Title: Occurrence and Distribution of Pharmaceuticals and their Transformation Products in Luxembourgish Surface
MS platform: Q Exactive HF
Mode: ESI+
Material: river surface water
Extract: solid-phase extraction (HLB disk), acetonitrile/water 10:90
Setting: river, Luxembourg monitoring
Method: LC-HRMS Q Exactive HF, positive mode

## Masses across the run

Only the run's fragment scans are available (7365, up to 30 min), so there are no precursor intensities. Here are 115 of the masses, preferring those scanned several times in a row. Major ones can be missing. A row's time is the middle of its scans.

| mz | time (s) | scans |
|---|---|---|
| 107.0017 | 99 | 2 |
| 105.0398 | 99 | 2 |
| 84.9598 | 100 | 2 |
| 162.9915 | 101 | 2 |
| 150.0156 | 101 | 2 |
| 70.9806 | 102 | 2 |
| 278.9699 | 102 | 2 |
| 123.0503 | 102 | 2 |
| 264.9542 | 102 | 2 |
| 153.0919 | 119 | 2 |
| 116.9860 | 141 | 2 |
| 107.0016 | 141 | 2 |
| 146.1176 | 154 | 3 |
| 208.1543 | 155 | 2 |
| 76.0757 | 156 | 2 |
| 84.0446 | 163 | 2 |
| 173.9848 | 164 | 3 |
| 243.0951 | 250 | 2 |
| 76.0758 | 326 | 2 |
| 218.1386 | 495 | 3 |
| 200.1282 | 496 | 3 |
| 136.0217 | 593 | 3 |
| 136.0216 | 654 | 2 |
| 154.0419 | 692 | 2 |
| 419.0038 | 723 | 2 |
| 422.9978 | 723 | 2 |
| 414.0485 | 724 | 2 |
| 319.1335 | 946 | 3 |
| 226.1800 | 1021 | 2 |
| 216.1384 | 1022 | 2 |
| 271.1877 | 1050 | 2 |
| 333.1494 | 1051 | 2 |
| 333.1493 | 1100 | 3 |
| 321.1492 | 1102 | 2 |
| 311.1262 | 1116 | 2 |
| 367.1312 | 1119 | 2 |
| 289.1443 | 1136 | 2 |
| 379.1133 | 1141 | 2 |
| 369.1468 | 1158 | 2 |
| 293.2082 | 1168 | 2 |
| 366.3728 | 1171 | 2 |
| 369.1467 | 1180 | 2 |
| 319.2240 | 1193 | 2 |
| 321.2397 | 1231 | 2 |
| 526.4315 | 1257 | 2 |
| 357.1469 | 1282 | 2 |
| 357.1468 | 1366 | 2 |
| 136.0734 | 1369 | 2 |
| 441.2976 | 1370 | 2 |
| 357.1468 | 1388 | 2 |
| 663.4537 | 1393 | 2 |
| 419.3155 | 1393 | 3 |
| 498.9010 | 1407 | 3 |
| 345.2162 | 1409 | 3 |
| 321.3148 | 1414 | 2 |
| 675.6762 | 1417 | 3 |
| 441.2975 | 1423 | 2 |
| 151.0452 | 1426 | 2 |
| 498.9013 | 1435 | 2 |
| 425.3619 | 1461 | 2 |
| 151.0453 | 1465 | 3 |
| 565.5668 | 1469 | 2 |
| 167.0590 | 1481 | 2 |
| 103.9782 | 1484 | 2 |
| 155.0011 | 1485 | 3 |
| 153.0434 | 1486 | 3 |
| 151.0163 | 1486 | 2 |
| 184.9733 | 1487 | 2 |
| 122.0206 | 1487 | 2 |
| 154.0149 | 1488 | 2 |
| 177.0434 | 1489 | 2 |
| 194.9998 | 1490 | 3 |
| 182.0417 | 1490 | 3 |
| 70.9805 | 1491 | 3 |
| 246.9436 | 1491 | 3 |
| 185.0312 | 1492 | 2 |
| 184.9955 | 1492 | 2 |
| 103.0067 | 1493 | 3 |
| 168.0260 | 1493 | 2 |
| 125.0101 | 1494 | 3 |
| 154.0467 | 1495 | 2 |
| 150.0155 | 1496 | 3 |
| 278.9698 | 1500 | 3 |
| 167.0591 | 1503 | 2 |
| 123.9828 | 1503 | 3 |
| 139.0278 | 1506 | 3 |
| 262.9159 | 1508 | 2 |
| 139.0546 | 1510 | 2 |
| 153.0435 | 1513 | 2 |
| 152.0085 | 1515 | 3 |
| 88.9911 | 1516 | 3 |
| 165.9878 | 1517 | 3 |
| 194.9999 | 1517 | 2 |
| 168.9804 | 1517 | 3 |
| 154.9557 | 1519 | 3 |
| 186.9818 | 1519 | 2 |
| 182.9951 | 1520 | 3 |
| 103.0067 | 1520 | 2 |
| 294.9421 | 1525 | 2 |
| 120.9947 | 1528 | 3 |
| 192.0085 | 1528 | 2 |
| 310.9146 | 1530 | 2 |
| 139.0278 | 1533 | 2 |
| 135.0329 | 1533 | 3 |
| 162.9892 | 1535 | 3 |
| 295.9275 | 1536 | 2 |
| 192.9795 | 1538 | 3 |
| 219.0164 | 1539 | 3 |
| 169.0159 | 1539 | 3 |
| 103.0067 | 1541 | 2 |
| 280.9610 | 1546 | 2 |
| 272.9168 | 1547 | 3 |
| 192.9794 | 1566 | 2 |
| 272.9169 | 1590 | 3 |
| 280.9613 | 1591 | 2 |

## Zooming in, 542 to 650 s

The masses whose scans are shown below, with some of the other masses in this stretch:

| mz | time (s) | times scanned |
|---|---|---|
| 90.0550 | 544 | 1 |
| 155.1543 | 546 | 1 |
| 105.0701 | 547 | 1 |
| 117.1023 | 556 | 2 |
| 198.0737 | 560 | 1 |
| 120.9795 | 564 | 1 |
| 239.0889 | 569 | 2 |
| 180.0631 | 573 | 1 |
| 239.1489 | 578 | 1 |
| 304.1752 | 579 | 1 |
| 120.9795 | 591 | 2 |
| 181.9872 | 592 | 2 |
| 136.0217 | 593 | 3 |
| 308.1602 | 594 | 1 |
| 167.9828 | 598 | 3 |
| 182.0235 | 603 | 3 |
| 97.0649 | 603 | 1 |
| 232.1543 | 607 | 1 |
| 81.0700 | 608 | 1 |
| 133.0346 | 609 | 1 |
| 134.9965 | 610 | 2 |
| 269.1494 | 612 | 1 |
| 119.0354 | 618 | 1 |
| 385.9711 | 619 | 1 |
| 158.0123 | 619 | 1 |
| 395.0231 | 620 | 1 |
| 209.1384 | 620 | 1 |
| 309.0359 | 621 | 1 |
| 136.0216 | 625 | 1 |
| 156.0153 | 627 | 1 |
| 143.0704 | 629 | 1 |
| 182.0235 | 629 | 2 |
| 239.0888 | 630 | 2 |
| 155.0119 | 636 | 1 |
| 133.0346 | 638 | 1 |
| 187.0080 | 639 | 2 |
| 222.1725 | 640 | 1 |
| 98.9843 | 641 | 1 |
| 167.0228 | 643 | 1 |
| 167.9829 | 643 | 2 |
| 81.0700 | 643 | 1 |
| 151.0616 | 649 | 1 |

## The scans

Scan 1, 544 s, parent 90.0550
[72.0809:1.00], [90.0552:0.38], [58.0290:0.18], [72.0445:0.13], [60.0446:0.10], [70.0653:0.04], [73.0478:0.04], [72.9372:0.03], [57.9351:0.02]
Ion C3H8NO2+, likely [M+H]+ of C3H7NO2; structure open.

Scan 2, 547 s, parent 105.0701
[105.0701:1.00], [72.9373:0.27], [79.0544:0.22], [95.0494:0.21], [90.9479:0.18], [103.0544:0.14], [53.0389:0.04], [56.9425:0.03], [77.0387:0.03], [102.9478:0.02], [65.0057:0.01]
Tentative composition C8H9+. This scan alone may not settle the call.

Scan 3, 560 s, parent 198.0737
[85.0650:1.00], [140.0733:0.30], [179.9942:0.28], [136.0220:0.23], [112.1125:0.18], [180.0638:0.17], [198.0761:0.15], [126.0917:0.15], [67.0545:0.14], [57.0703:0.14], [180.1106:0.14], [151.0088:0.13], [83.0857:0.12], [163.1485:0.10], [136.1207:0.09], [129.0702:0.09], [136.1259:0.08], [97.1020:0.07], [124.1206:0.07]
Tentative composition C7H13NNaO4+. Confidence 0.59.
Peaks: 57.0703: C4H9+ | 67.0545: C5H7+ | 83.0857: C6H11+ | 85.0650: C5H9O+ | 180.0638: C7H11NNaO3+ (H2O lost) | 198.0761: precursor

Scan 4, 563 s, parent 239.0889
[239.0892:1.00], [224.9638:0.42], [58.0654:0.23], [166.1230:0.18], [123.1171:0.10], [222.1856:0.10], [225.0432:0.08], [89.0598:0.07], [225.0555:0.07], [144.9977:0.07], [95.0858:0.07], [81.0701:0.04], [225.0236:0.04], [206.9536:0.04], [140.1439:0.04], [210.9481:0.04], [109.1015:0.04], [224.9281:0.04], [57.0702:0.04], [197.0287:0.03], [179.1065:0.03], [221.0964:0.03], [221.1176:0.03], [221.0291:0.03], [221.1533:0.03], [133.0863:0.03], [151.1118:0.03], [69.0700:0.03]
Ion formula C10H16NaO5+; adduct and structure open. Another ion of the same compound would help confirm this.

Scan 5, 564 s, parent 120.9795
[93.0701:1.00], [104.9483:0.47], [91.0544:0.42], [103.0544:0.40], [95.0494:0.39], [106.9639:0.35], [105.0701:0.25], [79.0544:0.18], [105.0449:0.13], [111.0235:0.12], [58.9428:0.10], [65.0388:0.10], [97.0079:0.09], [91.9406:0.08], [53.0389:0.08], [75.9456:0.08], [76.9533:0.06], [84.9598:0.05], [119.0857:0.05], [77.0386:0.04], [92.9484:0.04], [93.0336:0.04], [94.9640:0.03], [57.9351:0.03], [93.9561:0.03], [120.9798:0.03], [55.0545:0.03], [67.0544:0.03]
Probably not a sample metabolite as such: nickel adduct ion, NiC2H7O2+. Confidence 0.88.

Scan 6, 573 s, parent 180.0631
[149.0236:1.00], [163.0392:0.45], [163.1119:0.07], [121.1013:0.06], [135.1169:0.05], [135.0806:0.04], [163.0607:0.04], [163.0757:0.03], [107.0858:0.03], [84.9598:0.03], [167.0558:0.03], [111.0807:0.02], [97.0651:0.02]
Tentative composition C7H11NNaO3+. Another ion of the same compound would help confirm this. Some main peaks are unassigned, so the spectrum may be mixed.

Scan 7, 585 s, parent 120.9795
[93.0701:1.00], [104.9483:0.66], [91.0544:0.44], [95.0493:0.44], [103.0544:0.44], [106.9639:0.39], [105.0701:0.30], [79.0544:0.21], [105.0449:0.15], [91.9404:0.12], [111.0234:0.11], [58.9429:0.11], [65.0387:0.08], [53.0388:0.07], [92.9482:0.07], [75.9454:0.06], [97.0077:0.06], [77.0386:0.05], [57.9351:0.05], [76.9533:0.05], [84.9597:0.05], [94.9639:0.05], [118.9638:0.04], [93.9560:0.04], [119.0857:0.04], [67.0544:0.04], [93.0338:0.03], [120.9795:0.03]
Probably not a sample metabolite as such: nickel adduct ion, NiC2H7O2+. Confidence 0.88.

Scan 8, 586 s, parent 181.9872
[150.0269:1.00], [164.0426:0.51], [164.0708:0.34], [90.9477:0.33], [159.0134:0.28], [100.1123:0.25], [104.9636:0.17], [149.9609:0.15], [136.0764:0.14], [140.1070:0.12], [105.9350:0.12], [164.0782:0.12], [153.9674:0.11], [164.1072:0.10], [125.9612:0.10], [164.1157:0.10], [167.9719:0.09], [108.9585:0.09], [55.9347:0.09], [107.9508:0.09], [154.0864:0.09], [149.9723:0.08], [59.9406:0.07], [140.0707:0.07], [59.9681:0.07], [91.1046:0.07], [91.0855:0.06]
Likely inorganic or metal-containing ion. Confidence 0.80.

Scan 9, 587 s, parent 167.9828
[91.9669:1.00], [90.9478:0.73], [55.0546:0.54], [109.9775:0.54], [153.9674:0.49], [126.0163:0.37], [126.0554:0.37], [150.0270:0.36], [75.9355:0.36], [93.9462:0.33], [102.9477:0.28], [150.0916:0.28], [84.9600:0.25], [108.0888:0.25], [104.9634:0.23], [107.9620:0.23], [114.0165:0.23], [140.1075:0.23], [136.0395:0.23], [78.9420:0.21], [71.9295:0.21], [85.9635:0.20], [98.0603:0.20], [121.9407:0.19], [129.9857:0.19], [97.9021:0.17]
Precursor loses C2H6O to 121.9407, C2H4O2 to 107.9620.

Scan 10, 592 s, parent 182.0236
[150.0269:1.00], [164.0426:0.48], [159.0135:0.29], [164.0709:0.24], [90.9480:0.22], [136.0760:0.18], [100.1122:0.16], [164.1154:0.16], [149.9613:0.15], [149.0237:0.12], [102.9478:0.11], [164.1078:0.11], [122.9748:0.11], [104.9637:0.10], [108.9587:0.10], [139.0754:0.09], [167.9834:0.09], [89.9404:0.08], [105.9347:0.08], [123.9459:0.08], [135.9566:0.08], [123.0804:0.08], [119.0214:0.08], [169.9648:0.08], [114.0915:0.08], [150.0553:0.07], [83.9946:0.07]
Probably not a sample metabolite as such: iron adduct ion, FeC4H14O4+. This scan alone may not settle the call. Confidence 0.88.

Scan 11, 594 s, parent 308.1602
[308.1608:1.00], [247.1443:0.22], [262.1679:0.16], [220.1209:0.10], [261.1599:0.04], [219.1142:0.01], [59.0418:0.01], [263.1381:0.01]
Candidate ion formulas, none certain: C15H22N3O4+ 0.89. Top candidate: [M+H]+ of C15H21N3O4.

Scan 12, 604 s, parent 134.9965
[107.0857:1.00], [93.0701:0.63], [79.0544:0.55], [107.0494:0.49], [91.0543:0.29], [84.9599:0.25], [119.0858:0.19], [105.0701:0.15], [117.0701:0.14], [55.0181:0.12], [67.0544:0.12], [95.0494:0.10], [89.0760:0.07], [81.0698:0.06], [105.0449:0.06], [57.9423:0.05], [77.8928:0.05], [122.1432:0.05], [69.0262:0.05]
Low-mass fragments fit 55.0181 C3H3O+.

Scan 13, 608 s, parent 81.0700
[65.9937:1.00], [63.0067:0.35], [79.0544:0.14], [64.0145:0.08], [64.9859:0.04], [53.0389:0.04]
Ion formula C6H9+; adduct and structure open. Possibly formed in the source.

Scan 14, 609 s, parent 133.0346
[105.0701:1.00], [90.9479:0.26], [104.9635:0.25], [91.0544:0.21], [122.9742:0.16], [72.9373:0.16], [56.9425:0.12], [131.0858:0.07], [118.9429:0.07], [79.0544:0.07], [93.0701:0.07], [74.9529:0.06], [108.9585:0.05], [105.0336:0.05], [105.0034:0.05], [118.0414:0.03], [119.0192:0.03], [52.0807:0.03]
Not annotated.

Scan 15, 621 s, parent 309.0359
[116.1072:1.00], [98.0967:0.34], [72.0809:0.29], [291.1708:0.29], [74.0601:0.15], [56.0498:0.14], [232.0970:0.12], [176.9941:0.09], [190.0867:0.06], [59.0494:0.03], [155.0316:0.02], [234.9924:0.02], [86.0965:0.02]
Tentative composition C10H11ClN4NaO4+. Another ion of the same compound would help confirm this. Some main peaks are unassigned, so the spectrum may be mixed.

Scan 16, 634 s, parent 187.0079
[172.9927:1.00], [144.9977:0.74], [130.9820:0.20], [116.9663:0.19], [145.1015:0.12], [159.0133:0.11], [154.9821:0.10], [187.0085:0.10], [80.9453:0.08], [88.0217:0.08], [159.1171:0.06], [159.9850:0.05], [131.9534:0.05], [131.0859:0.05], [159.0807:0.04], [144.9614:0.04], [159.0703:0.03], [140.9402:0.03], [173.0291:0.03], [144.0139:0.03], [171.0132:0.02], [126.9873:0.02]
Precursor loses CO to 159.0133, CH4O to 154.9821, C2H2O to 144.9977.

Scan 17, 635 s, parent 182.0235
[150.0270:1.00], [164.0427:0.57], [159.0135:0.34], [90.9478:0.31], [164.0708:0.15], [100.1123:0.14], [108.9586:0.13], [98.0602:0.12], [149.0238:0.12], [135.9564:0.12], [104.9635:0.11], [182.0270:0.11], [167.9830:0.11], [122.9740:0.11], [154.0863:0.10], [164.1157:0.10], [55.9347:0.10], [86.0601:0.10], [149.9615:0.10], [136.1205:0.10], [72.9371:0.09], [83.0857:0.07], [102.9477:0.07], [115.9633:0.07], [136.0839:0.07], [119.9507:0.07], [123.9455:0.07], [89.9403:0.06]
Probably not a sample metabolite as such: iron adduct ion, FeC4H14O4+. This scan alone may not settle the call. Confidence 0.88.

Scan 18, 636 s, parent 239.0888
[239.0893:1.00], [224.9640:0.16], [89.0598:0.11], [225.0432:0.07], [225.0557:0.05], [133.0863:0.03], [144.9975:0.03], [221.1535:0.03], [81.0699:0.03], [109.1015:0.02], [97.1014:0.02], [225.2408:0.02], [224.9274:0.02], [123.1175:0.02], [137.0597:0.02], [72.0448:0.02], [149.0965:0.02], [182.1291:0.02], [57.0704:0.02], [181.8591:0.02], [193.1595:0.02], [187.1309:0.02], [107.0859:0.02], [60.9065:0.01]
Ion formula C10H16NaO5+; adduct and structure open. Another ion of the same compound would help confirm this.

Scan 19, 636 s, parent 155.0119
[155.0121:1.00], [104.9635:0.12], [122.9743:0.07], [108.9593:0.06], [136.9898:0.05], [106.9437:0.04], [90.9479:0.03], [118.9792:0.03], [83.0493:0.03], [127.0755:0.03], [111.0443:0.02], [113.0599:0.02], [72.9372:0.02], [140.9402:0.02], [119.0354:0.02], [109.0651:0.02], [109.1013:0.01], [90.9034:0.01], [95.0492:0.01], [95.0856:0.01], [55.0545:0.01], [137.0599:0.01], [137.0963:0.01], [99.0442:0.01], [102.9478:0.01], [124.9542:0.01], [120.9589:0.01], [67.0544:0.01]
Probably not a sample metabolite as such: iron adduct ion, FeCH11N2O3+. Confidence 0.97.

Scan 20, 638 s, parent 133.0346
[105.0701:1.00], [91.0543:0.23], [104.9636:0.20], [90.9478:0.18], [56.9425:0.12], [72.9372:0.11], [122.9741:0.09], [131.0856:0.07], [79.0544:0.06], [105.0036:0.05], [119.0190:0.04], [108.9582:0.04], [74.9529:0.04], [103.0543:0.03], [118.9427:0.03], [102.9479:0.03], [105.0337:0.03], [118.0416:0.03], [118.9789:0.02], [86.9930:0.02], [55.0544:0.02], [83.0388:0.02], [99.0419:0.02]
No confident match or formula.

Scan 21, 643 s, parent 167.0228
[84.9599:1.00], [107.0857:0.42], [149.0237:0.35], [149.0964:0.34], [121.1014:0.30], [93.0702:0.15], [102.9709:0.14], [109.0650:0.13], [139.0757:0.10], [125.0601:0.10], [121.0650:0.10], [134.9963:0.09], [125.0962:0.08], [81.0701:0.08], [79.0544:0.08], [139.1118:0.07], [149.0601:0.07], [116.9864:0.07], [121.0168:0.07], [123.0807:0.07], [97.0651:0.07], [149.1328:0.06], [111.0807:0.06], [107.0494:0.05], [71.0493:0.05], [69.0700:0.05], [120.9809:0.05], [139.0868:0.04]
Unassigned.

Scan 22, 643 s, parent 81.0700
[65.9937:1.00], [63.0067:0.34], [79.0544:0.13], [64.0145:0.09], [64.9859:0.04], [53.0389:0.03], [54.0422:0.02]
Ion formula C6H9+; adduct and structure open. Possibly formed in the source.

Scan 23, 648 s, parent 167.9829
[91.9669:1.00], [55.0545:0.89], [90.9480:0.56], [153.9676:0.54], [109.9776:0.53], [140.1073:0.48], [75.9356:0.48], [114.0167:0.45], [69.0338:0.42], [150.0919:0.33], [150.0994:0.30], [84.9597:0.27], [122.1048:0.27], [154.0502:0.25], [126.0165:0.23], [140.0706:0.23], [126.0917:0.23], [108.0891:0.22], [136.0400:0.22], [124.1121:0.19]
Unassigned.

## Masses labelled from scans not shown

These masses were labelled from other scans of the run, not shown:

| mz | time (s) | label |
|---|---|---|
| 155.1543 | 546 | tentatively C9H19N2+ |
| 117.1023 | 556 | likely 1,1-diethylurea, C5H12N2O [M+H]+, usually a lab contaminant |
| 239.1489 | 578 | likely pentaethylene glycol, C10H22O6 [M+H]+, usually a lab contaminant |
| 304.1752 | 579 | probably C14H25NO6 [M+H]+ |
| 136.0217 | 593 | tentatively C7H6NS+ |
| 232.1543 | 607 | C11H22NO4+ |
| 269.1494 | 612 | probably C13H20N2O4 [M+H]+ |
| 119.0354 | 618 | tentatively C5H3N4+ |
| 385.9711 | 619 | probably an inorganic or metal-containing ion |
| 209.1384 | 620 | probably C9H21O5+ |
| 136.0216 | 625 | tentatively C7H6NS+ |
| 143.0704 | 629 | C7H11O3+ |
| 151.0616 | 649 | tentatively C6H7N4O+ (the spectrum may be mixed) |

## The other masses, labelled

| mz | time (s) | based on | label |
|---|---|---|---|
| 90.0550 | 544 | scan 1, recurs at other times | probably C3H7NO2 [M+H]+ (perhaps background, or a peak's tail) |
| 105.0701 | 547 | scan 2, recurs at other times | tentatively C8H9+ (perhaps background, or a peak's tail) |
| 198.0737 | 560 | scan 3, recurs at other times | tentatively C7H13NNaO4+ (perhaps background, or a peak's tail) |
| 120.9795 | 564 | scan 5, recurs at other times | probably a nickel adduct ion (perhaps background, or a peak's tail) |
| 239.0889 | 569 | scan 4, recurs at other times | probably C10H16NaO5+ (perhaps background, or a peak's tail) |
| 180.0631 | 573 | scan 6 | tentatively C7H11NNaO3+ (the spectrum may be mixed) |
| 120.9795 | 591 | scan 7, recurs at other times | probably a nickel adduct ion (perhaps background, or a peak's tail) |
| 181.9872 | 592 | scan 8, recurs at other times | probably an inorganic or metal-containing ion (perhaps background, or a peak's tail) |
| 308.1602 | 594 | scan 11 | not assigned |
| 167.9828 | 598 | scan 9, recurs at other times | not assigned (perhaps background, or a peak's tail) |
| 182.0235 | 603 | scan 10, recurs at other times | probably an iron adduct ion (perhaps background, or a peak's tail) |
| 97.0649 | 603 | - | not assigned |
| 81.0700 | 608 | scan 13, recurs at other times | probably C6H9+ (perhaps background, or a peak's tail) |
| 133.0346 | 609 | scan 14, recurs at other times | not assigned (perhaps background, or a peak's tail) |
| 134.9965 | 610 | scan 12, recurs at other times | not assigned (perhaps background, or a peak's tail) |
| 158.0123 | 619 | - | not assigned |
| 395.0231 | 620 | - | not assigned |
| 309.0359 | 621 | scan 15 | tentatively C10H11ClN4NaO4+ (the spectrum may be mixed) |
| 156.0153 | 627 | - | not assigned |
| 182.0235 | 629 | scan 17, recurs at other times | probably an iron adduct ion (perhaps background, or a peak's tail) |
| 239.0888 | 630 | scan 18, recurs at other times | probably C10H16NaO5+ (perhaps background, or a peak's tail) |
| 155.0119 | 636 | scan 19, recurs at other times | probably an iron adduct ion (perhaps background, or a peak's tail) |
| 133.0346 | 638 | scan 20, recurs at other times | not assigned (perhaps background, or a peak's tail) |
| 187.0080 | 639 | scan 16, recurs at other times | not assigned (perhaps background, or a peak's tail) |
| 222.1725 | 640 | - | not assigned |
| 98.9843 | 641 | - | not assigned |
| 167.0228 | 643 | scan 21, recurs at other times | not assigned (perhaps background, or a peak's tail) |
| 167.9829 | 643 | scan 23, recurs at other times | not assigned (perhaps background, or a peak's tail) |
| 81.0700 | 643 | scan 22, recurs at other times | probably C6H9+ (perhaps background, or a peak's tail) |